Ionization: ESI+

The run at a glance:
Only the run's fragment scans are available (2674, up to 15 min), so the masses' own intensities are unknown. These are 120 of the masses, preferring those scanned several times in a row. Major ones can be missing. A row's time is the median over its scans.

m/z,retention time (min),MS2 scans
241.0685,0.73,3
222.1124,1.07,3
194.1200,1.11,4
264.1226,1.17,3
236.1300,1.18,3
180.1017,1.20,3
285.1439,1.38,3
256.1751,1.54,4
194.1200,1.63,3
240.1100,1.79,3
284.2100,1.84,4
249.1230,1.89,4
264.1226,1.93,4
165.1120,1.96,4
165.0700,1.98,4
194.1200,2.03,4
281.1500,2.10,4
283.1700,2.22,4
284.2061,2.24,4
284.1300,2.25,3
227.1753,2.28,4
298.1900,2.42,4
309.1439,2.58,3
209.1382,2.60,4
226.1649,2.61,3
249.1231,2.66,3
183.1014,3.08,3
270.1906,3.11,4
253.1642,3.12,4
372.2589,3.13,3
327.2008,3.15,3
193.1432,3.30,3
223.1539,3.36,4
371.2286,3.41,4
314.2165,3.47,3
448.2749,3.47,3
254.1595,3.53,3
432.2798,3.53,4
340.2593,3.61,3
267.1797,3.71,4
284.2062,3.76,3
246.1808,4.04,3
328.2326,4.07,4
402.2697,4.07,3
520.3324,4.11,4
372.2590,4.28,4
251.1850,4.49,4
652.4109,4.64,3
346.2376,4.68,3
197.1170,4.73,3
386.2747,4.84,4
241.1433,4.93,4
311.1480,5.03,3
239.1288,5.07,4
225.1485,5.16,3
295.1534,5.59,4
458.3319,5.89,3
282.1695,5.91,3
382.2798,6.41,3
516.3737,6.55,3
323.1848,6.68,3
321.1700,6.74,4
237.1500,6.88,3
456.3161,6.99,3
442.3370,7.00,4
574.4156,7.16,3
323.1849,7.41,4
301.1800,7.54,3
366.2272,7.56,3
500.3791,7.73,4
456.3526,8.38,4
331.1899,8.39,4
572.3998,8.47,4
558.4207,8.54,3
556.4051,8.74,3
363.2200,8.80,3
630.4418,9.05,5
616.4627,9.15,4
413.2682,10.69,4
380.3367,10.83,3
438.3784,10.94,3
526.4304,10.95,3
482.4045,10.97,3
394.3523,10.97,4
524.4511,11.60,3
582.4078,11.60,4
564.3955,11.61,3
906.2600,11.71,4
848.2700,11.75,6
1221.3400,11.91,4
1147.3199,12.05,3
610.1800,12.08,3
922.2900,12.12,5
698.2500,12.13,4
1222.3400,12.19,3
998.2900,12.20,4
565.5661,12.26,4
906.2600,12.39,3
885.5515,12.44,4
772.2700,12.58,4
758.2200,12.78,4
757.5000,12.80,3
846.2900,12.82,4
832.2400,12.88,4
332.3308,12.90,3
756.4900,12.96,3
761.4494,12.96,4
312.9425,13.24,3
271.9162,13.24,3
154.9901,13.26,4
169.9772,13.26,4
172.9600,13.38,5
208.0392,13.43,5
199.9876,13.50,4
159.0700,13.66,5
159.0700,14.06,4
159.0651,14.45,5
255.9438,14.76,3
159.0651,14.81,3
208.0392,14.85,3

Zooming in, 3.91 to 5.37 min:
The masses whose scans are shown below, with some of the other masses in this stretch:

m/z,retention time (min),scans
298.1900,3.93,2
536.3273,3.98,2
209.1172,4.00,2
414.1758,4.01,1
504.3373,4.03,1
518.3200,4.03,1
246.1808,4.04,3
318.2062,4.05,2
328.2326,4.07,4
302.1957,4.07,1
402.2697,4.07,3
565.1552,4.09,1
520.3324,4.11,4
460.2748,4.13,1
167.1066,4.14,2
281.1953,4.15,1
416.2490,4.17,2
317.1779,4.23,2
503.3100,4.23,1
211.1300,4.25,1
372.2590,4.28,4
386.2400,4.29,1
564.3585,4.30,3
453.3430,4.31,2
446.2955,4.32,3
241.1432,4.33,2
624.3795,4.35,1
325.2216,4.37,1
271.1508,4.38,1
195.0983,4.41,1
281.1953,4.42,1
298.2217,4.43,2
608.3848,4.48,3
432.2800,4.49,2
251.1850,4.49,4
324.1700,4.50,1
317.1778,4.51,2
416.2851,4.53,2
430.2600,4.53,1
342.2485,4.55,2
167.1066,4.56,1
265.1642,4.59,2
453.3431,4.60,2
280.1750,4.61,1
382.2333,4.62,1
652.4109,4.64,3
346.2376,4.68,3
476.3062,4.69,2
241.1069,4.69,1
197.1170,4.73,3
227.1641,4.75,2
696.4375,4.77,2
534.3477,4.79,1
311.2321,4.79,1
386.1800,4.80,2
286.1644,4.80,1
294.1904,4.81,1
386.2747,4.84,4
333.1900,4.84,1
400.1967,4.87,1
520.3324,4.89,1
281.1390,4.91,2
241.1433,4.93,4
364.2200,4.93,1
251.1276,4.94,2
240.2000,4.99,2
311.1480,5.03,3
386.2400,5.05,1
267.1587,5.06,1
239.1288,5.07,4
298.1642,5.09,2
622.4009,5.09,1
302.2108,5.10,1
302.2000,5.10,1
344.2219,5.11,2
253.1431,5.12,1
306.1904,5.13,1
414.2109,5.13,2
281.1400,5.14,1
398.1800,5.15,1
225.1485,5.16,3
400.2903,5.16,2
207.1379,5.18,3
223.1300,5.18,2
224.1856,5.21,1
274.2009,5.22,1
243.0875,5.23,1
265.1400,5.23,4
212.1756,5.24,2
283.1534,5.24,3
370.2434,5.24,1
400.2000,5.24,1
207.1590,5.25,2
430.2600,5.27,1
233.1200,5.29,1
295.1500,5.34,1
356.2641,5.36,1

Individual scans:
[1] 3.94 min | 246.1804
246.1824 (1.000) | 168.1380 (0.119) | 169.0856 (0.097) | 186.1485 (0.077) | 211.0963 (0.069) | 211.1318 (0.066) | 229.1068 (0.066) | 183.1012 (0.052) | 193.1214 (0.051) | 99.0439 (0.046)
Low-mass fragments fit 168.1380 C10H18NO+, 99.0439 C5H7O2+. Tentative formulas, best first: C11H24N3O3+, score 0.26. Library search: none.

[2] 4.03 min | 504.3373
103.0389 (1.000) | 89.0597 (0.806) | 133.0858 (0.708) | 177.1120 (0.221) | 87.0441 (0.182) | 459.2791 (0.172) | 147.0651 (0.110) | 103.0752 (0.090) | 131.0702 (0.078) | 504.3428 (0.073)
Ion C22H50NO11+, likely [M+NH4]+ of C22H46O11; structure open. (p = 0.76). Class: Organooxygen compounds.
Peak formulas, by exact mass: 87.0441 C4H7O2+; 89.0597 C4H9O2+; 103.0389 C4H7O3+; 103.0752 C5H11O2+; 131.0702 C6H11O3+; 147.0651 C6H11O4+; 177.1120 C8H17O4+; 459.2791 C20H43O11+; 504.3428 C22H50NO11+ (precursor)

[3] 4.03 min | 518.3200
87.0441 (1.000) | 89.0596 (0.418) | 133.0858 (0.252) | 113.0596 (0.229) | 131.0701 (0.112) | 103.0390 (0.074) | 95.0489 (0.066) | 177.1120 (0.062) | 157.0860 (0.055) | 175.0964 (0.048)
Low-mass fragments fit 157.0860 C8H13O3+, 131.0701 C6H11O3+, 113.0596 C6H9O2+, 103.0390 C4H7O3+, 95.0489 C6H7O+, 89.0596 C4H9O2+, 87.0441 C4H7O2+. Tentative formulas, best first: C24H50NNaO7P+, score 0.14. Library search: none.

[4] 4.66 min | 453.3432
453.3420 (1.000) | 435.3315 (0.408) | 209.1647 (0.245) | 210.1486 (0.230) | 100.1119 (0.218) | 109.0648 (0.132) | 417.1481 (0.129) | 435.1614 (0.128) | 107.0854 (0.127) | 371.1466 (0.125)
Best ion formula, uncertain: C24H45N4O4+. (p = 0.81).
Peak formulas, by exact mass: 100.1119 C6H14N+; 107.0854 C8H11+; 109.0648 C7H9O+; 209.1647 C12H21N2O+; 210.1486 C12H20NO2+; 435.3315 C24H43N4O3+; 453.3420 C24H45N4O4+ (precursor)

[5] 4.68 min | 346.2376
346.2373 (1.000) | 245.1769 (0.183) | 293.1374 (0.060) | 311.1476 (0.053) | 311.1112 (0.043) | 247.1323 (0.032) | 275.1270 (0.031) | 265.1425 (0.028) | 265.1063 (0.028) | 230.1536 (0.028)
Best ion formula, uncertain: C21H32NO3+. A better scan would help confirm this.

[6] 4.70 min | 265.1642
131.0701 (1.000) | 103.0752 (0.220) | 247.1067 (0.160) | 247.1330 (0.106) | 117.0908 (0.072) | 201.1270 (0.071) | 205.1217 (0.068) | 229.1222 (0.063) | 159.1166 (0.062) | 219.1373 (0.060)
Ion C12H25O6+, likely [M+H]+ of C12H24O6; structure open. (p = 0.74).
Possible structures for C12H24O6 [M+H]+ (probability): 18-Crown-6, C1COCCOCCOCCOCCOCCO1, p=19%; CC(O)COC(C)COC(C)COC(C)C(=O)O (in silico), p=4%; 2-[2-(2-hydroxypropoxy)propoxy]propyl 2-hydroxypropanoate, CC(O)COC(C)COC(C)COC(=O)C(C)O, p=3%; other, p=74%
Peak formulas, by exact mass: 103.0752 C5H11O2+; 117.0908 C6H13O2+; 131.0701 C6H11O3+

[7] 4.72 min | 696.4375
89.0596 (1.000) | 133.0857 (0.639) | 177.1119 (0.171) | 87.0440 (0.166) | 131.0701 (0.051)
Likely HO-PEG15-OH, OCCOCCOCCOCCOCCOCCOCCOCCOCCOCCOCCOCCOCCOCCOCCO (C30H62O16, [M+NH4]+). (p = 0.89). Class: Organooxygen compounds.
Possible structures for C30H62O16 [M+NH4]+ (probability): HO-PEG15-OH, OCCOCCOCCOCCOCCOCCOCCOCCOCCOCCOCCOCCOCCOCCOCCO, p=89%; other, p=11%
Peak formulas, by exact mass: 87.0440 C4H7O2+; 89.0596 C4H9O2+ (*CCOCCO); 131.0701 C6H11O3+; 177.1119 C8H17O4+ (*CCOCCOCCOCCO)

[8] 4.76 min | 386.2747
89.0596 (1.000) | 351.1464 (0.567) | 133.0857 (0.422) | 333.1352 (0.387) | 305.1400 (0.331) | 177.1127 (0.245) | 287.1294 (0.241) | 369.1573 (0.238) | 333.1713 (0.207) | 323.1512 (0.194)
Ion C17H40NO8+, likely [M+NH4]+ of C17H36O8; structure open. Some main peaks are unassigned, so the spectrum may be mixed.

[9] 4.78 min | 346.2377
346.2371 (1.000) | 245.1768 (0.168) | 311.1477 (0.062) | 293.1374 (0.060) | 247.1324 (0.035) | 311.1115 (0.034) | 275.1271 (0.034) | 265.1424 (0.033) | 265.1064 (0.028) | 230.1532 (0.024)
Best ion formula, uncertain: C21H32NO3+. A better scan would help confirm this. (p = 0.74).
Peak formulas, by exact mass: 230.1532 C15H20NO+; 245.1768 C16H23NO+•; 247.1324 C15H19O3+; 346.2371 C21H32NO3+ (precursor)

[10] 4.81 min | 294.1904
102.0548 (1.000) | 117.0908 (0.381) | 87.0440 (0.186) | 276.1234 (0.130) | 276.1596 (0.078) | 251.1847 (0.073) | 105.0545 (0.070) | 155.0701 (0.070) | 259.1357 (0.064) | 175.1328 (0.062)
Low-mass fragments fit 117.0908 C6H13O2+, 105.0545 C4H9O3+, 102.0548 C4H8NO2+, 87.0440 C4H7O2+. Tentative formulas, best first: C13H28NO6+, score 0.31. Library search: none.

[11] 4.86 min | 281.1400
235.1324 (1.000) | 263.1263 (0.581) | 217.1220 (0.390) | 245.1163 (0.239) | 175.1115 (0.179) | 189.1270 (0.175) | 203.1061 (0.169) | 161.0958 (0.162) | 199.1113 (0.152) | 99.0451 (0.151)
No confident formula. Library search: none.

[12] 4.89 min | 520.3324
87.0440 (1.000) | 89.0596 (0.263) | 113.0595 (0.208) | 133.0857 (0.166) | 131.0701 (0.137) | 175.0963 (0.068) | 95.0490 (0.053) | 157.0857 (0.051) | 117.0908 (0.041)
Likely undecaethylene glycol, OCCOCCOCCOCCOCCOCCOCCOCCOCCOCCOCCO (C22H46O12, [M+NH4]+). (p = 0.71).
Possible structures for C22H46O12 [M+NH4]+ (probability): undecaethylene glycol, OCCOCCOCCOCCOCCOCCOCCOCCOCCOCCOCCO, p=71%; other, p=29%
Peak formulas, by exact mass: 87.0440 C4H7O2+; 89.0596 C4H9O2+ (*CCOCCO); 95.0490 C6H7O+; 113.0595 C6H9O2+; 117.0908 C6H13O2+; 131.0701 C6H11O3+; 157.0857 C8H13O3+; 175.0963 C8H15O4+

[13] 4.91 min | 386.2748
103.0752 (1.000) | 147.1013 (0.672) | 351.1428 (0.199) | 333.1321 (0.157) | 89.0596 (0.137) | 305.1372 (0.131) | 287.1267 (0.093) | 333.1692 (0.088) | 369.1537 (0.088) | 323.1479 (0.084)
Ion C17H40NO8+, likely [M+NH4]+ of C17H36O8; structure open. (p = 0.97). Class: Organooxygen compounds.
Possible structures for C17H36O8 [M+NH4]+ (probability): CCOCCOCCOCCOCCOCCOCCOCCOC, p=9%; 1,3-bis[2-[2-(2-methoxyethoxy)ethoxy]ethoxy]propane, COCCOCCOCCOCCCOCCOCCOCCOC, p=8%; other, p=83%
Peak formulas, by exact mass: 89.0596 C4H9O2+; 103.0752 C5H11O2+; 147.1013 C7H15O3+

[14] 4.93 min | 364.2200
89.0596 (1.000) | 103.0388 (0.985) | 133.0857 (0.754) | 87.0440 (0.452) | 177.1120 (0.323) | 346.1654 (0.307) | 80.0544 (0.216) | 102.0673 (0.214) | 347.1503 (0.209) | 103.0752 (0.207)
Low-mass fragments fit 103.0752 C5H11O2+, 103.0388 C4H7O3+, 89.0596 C4H9O2+, 87.0440 C4H7O2+. No confident formula. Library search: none.

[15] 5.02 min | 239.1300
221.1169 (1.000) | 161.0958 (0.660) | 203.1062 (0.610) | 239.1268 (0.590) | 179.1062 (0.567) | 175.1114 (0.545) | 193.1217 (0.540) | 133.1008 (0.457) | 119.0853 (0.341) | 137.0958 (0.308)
The ion is C13H19O4+. (p = 0.92).
Peak formulas, by exact mass: 119.0853 C9H11+; 137.0958 C9H13O+; 161.0958 C11H13O+; 175.1114 C12H15O+; 179.1062 C11H15O2+; 193.1217 C12H17O2+; 203.1062 C13H15O2+; 221.1169 C13H17O3+; 239.1268 C13H19O4+ (precursor)

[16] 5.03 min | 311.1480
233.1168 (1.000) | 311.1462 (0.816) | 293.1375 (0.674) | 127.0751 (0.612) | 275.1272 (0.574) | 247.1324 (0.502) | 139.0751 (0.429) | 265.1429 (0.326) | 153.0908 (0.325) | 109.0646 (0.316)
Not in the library, but it fragments like Verrucarol (CC1=CC2OC3CC(O)C(C)(C2(CO)CC1)C31CO1) offset by +43.9898 = +CO2. Likely C16H22O6, observed as [M+H]+. The link is tentative.
Peak formulas, by exact mass: 109.0646 C7H9O+; 127.0751 C7H11O2+; 139.0751 C8H11O2+; 153.0908 C9H13O2+; 233.1168 C14H17O3+; 247.1324 C15H19O3+; 275.1272 C16H19O4+; 293.1375 C16H21O5+; 311.1462 C16H23O6+ (precursor)

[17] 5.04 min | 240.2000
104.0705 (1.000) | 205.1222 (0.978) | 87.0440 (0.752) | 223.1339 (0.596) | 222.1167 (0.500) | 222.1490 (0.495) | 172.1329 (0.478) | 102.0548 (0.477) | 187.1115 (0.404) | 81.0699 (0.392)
No confident formula. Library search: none.

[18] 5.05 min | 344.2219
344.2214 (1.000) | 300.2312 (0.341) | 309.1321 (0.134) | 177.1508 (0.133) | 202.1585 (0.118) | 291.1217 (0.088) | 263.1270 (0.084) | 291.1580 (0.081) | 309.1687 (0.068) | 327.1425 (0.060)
The ion is C21H30NO3+. (p = 0.94).
Peak formulas, by exact mass: 177.1508 C12H19N+•; 202.1585 C14H20N+; 300.2312 C20H30NO+; 344.2214 C21H30NO3+ (precursor)

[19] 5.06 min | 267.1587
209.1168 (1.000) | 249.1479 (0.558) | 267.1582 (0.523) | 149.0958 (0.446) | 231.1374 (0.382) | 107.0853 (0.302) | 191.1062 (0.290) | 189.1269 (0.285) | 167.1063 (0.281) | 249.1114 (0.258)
The ion is C15H23O4+. (p = 1.00).
Peak formulas, by exact mass: 107.0853 C8H11+; 149.0958 C10H13O+; 167.1063 C10H15O2+; 189.1269 C13H17O+; 191.1062 C12H15O2+; 209.1168 C12H17O3+; 231.1374 C15H19O2+; 249.1479 C15H21O3+; 267.1582 C15H23O4+ (precursor)

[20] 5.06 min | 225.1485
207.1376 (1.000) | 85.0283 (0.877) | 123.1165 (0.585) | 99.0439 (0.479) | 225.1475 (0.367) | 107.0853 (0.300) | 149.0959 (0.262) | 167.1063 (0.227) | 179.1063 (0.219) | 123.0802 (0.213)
The ion is C13H21O3+. (p = 1.00).
Peak formulas, by exact mass: 85.0283 C4H5O2+; 99.0439 C5H7O2+; 107.0853 C8H11+; 123.0802 C8H11O+; 123.1165 C9H15+; 149.0959 C10H13O+; 167.1063 C10H15O2+; 179.1063 C11H15O2+; 207.1376 C13H19O2+; 225.1475 C13H21O3+ (precursor)

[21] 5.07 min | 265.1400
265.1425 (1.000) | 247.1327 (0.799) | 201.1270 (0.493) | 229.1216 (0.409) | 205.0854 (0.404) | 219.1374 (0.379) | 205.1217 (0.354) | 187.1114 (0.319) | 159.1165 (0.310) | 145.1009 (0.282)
No confident formula. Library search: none.

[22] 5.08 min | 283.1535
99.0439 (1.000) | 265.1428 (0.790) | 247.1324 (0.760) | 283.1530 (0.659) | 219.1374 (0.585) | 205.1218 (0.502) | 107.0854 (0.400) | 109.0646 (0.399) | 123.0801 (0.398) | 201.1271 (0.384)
The ion is C15H23O5+. (p = 1.00).
Peak formulas, by exact mass: 99.0439 C5H7O2+; 107.0854 C8H11+; 109.0646 C7H9O+; 123.0801 C8H11O+; 201.1271 C14H17O+; 205.1218 C13H17O2+; 219.1374 C14H19O2+; 247.1324 C15H19O3+; 265.1428 C15H21O4+; 283.1530 C15H23O5+ (precursor)

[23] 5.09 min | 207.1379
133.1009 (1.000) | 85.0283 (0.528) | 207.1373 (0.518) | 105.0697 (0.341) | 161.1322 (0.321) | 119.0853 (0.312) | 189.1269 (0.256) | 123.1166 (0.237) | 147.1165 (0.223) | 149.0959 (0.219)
The ion is C13H19O2+. (p = 0.99).
Peak formulas, by exact mass: 85.0283 C4H5O2+; 105.0697 C8H9+; 119.0853 C9H11+; 123.1166 C9H15+; 147.1165 C11H15+; 149.0959 C10H13O+; 161.1322 C12H17+; 189.1269 C13H17O+; 207.1373 C13H19O2+ (precursor)

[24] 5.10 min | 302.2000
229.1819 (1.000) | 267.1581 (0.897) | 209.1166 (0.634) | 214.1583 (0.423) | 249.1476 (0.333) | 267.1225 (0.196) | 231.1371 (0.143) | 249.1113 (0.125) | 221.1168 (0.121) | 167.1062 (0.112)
No confident formula. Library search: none.

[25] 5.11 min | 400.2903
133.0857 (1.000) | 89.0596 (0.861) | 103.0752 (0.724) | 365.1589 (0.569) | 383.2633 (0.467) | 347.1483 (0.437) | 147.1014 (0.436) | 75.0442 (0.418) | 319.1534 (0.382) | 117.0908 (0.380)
Ion C18H42NO8+, likely [M+NH4]+ of C18H38O8; structure open. (p = 0.93).
Peak formulas, by exact mass: 75.0442 C3H7O2+; 89.0596 C4H9O2+; 103.0752 C5H11O2+; 117.0908 C6H13O2+; 147.1014 C7H15O3+; 383.2633 C18H39O8+

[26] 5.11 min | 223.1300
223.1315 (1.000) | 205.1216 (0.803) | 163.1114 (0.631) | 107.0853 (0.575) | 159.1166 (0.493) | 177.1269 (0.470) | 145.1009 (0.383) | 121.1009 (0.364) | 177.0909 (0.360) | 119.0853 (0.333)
The ion is C13H19O3+. (p = 0.92).
Peak formulas, by exact mass: 107.0853 C8H11+; 119.0853 C9H11+; 163.1114 C11H15O+; 177.0909 C11H13O2+; 177.1269 C12H17O+; 205.1216 C13H17O2+; 223.1315 C13H19O3+ (precursor)

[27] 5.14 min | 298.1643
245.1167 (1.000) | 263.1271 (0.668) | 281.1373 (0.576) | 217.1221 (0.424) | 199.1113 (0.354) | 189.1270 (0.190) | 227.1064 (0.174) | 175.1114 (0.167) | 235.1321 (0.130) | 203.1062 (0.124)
Ion C15H24NO5+, likely [M+NH4]+ of C15H20O5; structure open. (p = 0.99). Class: Prenol lipids.
Peak formulas, by exact mass: 175.1114 C12H15O+; 189.1270 C13H17O+; 199.1113 C14H15O+; 203.1062 C13H15O2+; 217.1221 C14H17O2+; 227.1064 C15H15O2+; 235.1321 C14H19O3+; 245.1167 C15H17O3+; 263.1271 C15H19O4+; 281.1373 C15H21O5+

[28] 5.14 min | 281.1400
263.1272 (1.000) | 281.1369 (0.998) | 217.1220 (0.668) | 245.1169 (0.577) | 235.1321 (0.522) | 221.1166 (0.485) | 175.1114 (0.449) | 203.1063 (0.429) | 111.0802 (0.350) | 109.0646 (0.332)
Low-mass fragments fit 111.0802 C7H11O+, 109.0646 C7H9O+. No confident formula. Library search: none.

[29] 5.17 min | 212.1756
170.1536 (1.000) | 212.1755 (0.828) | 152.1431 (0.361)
Ion C11H22N3O+, likely [M+H]+ of C11H21N3O; structure open. (p = 0.82).
Peak formulas, by exact mass: 152.1431 C10H18N+; 170.1536 C10H20NO+; 212.1755 C11H22N3O+ (precursor)

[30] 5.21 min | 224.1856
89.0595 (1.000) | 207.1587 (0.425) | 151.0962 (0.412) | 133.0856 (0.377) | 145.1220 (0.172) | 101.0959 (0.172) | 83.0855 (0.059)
Triethylene glycol monobutyl ether, CCCCOCCOCCOCCO; C10H22O4, [M+NH4]+. No standard was run. (p = 0.96).
Possible structures for C10H22O4 [M+NH4]+ (probability): Triethylene glycol monobutyl ether, CCCCOCCOCCOCCO, p=96%; other, p=4%
Peak formulas, by exact mass: 83.0855 C6H11+; 89.0595 C4H9O2+ (*CCOCCO); 101.0959 C6H13O+ (*CCOCCCC); 145.1220 C8H17O2+ (*CCOCCOCCCC); 151.0962 C6H15O4+ (*OCCOCCOCCO); 207.1587 C10H23O4+

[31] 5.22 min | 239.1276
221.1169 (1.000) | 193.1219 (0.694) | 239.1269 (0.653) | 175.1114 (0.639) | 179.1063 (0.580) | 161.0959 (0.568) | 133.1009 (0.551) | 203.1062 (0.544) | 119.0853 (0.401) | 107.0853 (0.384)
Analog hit: a known compound | CC(C(=O)O)=C1CCC2(C)CCC(=O)C(C)C2C1=O | [M+H]+ | delta -26.0157 | -C2H2. Formula C13H18O4, [M+H]+. The link is tentative.
Peak formulas, by exact mass: 107.0853 C8H11+; 119.0853 C9H11+; 161.0959 C11H13O+; 175.1114 C12H15O+; 179.1063 C11H15O2+; 193.1219 C12H17O2+; 203.1062 C13H15O2+; 221.1169 C13H17O3+; 239.1269 C13H19O4+ (precursor)

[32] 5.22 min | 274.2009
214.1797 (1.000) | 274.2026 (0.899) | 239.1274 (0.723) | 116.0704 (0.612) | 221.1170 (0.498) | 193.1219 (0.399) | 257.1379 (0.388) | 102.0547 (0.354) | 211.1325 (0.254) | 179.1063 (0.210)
Mass differences fit C2H4O2 to 214.1797. Low-mass fragments fit 116.0704 C5H10NO2+, 102.0547 C4H8NO2+. No confident formula. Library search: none.

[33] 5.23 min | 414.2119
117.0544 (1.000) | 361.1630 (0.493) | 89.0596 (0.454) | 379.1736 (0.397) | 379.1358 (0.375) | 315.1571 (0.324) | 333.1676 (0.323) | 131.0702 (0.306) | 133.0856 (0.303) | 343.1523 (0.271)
Ion C20H32NO8+, likely [M+NH4]+ of C20H28O8; structure open. (p = 0.91).
Peak formulas, by exact mass: 89.0596 C4H9O2+; 117.0544 C5H9O3+; 131.0702 C6H11O3+; 361.1630 C20H25O6+; 379.1736 C20H27O7+

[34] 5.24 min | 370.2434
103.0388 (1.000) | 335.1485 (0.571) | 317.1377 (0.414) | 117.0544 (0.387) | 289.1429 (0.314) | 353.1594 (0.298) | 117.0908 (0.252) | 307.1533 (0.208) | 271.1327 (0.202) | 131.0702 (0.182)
Low-mass fragments fit 131.0702 C6H11O3+, 117.0908 C6H13O2+, 117.0544 C5H9O3+, 103.0388 C4H7O3+. No confident formula. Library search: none.

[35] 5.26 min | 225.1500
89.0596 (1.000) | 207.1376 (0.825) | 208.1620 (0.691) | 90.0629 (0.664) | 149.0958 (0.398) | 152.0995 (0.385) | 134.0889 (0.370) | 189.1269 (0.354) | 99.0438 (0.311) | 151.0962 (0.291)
Best ion formula, uncertain: C13H21O3+. (p = 0.75).
Peak formulas, by exact mass: 99.0438 C5H7O2+; 149.0958 C10H13O+; 189.1269 C13H17O+; 207.1376 C13H19O2+

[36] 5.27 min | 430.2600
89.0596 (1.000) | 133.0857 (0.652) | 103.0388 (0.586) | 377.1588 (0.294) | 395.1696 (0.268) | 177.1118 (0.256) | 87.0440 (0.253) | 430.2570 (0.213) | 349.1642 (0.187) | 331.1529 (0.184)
Low-mass fragments fit 103.0388 C4H7O3+, 89.0596 C4H9O2+, 87.0440 C4H7O2+. No confident formula. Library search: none.

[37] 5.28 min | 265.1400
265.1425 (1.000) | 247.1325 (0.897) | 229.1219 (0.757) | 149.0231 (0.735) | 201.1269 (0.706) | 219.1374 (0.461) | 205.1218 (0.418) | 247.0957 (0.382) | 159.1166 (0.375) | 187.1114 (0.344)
No confident formula. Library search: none.

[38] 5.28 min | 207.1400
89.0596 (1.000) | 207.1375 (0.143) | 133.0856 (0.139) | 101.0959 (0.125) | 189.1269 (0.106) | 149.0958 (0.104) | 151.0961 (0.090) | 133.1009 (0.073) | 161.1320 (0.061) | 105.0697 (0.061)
Ion C13H19O2+, likely [M+H]+ of C13H18O2; structure open. (p = 0.78).
Peak formulas, by exact mass: 101.0959 C6H13O+; 105.0697 C8H9+; 149.0958 C10H13O+; 161.1320 C12H17+; 189.1269 C13H17O+; 207.1375 C13H19O2+ (precursor)

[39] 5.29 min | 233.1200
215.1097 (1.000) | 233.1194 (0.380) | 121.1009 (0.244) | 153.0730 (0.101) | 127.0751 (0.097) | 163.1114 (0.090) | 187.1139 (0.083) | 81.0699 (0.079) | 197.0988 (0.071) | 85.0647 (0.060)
Best ion formula, uncertain: C11H21O3S+. (p = 0.82).
Peak formulas, by exact mass: 81.0699 C6H9+; 85.0647 C5H9O+; 127.0751 C7H11O2+; 153.0730 C9H13S+; 163.1114 C11H15O+; 187.1139 C10H19OS+; 197.0988 C11H17OS+; 215.1097 C11H19O2S+; 233.1194 C11H21O3S+ (precursor)

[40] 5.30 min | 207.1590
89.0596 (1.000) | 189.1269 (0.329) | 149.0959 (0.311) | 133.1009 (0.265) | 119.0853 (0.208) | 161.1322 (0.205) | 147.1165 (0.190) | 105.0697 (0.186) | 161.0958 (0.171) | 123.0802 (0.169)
Comes out with scan 30, and together they fit one molecule, C10H22O4, as [M+NH4]+ there and [M+H]+ here. Tentatively Triethylene glycol monobutyl ether, CCCCOCCOCCOCCO or a related isomer (C10H22O4, [M+H]+). (p = 0.62). Class: Organooxygen compounds.
Peak formulas, by exact mass: 89.0596 C4H9O2+; 105.0697 C8H9+; 119.0853 C9H11+; 123.0802 C8H11O+

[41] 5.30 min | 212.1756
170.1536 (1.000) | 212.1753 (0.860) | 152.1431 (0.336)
Ion C11H22N3O+, likely [M+H]+ of C11H21N3O; structure open. (p = 0.82).
Peak formulas, by exact mass: 152.1431 C10H18N+; 170.1536 C10H20NO+; 212.1753 C11H22N3O+ (precursor)

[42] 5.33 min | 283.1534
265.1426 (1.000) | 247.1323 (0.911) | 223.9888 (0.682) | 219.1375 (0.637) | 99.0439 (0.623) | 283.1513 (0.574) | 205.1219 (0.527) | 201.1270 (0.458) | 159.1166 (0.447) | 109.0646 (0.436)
Mass differences fit H2O to 265.1426, 2 H2O to 247.1323, CH2O2 + H2O to 219.1375. Low-mass fragments fit 109.0646 C7H9O+, 99.0439 C5H7O2+. No confident formula. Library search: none.

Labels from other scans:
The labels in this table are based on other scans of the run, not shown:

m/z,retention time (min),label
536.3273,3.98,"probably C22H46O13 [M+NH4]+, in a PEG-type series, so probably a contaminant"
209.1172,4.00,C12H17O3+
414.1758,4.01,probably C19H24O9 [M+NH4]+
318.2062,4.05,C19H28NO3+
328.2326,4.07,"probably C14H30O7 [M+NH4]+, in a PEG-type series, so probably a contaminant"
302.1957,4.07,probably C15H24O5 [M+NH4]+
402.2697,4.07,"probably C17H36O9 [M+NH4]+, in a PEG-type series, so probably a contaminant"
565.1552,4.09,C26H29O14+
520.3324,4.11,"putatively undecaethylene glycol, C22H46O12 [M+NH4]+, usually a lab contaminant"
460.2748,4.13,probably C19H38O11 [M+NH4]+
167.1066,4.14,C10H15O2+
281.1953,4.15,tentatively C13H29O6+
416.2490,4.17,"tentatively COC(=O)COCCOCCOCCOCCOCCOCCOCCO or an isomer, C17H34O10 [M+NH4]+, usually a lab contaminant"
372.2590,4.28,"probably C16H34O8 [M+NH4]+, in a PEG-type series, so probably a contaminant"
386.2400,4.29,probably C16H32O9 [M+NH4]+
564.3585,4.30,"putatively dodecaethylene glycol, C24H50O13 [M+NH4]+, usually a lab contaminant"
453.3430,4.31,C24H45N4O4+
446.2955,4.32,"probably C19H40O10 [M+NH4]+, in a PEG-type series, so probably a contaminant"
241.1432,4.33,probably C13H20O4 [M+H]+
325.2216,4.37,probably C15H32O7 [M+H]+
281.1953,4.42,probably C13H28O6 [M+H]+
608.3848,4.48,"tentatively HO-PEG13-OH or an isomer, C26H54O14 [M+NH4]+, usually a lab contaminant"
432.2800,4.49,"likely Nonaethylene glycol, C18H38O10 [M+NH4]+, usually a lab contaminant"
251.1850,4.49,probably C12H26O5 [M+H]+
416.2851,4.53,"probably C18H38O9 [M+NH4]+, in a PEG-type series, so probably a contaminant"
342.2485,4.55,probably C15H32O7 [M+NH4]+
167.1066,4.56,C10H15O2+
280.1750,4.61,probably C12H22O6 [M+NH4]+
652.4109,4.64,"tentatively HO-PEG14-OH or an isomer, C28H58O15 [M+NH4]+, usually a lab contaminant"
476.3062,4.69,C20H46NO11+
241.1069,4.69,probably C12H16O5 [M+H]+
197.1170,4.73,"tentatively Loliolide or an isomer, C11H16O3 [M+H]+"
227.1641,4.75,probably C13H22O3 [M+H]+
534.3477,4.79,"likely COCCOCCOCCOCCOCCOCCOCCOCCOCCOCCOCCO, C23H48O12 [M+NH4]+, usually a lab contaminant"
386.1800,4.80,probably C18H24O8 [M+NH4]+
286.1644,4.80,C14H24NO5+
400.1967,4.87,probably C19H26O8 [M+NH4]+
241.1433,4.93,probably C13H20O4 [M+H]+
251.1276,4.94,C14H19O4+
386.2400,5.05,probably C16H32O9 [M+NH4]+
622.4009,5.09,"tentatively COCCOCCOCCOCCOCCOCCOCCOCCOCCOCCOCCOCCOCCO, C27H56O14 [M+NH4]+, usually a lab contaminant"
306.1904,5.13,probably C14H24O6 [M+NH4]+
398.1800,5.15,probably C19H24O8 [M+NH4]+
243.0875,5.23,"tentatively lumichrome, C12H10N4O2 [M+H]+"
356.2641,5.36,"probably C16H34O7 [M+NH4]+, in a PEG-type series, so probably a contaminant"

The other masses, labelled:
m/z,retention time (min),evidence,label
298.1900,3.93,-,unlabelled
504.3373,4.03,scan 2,"probably C22H46O11 [M+NH4]+, in a PEG-type series, so probably a contaminant"
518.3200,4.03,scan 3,unlabelled
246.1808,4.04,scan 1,unlabelled
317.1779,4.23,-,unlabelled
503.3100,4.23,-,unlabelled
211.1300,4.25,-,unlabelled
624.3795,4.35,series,"likely an ethoxylated polymer, in a series with steps of C2H4O"
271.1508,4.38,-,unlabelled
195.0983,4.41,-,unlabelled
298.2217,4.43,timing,probably [M+NH4]+ of the molecule that gives 281.1953 (C13H28O6)
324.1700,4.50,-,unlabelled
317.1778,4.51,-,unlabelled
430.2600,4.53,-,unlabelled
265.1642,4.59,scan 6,probably C12H24O6 [M+H]+
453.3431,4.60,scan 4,tentatively C24H45N4O4+
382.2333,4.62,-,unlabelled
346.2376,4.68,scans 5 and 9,tentatively C21H32NO3+
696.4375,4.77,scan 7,"likely HO-PEG15-OH, C30H62O16 [M+NH4]+, usually a lab contaminant"
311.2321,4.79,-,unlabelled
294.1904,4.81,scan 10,unlabelled
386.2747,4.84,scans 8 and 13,probably C17H36O8 [M+NH4]+ (the spectrum may be mixed)
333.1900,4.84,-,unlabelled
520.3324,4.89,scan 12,"likely undecaethylene glycol, C22H46O12 [M+NH4]+, usually a lab contaminant"
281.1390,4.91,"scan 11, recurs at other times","unlabelled (perhaps background, or a peak's tail)"
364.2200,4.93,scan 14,unlabelled
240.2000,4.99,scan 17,unlabelled
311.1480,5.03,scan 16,probably C16H22O6 [M+H]+
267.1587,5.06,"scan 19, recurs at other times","C15H23O4+ (perhaps background, or a peak's tail)"
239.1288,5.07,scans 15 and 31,probably C13H18O4 [M+H]+
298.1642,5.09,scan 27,probably C15H20O5 [M+NH4]+
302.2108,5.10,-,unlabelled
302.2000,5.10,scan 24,unlabelled
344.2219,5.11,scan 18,C21H30NO3+
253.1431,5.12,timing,probably [M+H-2H2O]+ of the molecule that gives 306.1904 (C14H24O6)
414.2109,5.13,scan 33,probably C20H28O8 [M+NH4]+
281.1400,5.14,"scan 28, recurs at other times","unlabelled (perhaps background, or a peak's tail)"
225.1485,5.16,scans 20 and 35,C13H21O3+
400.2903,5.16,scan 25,"probably C18H38O8 [M+NH4]+, in a PEG-type series, so probably a contaminant"
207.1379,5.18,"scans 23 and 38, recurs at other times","probably C13H18O2 [M+H]+ (perhaps background, or a peak's tail)"
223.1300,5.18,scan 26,C13H19O3+
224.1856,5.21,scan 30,"Triethylene glycol monobutyl ether, C10H22O4 [M+NH4]+, usually a lab contaminant"
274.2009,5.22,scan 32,unlabelled
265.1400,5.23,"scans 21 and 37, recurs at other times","unlabelled (perhaps background, or a peak's tail)"
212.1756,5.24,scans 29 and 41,probably C11H21N3O [M+H]+
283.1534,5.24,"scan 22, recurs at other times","C15H23O5+ (perhaps background, or a peak's tail)"
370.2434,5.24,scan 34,unlabelled
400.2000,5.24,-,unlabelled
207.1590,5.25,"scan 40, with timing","probably [M+H]+ of the molecule that gives 224.1856 (Triethylene glycol monobutyl ether), usually a lab contaminant"
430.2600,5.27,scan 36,unlabelled
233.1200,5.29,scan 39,tentatively C11H21O3S+
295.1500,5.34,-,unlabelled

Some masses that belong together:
- At 4.42 min, 2 masses probably come from one molecule, C13H28O6: 281.1953 [M+H]+ and 298.2217 [M+NH4]+.
- At 5.13 min, 2 masses probably come from one molecule, C14H24O6: 306.1904 [M+NH4]+ and 253.1431 [M+H-2H2O]+.
- At 5.21 min, 2 masses probably come from one molecule, Triethylene glycol monobutyl ether (C10H22O4), usually a lab contaminant: 224.1856 [M+NH4]+ and 207.1590 [M+H]+.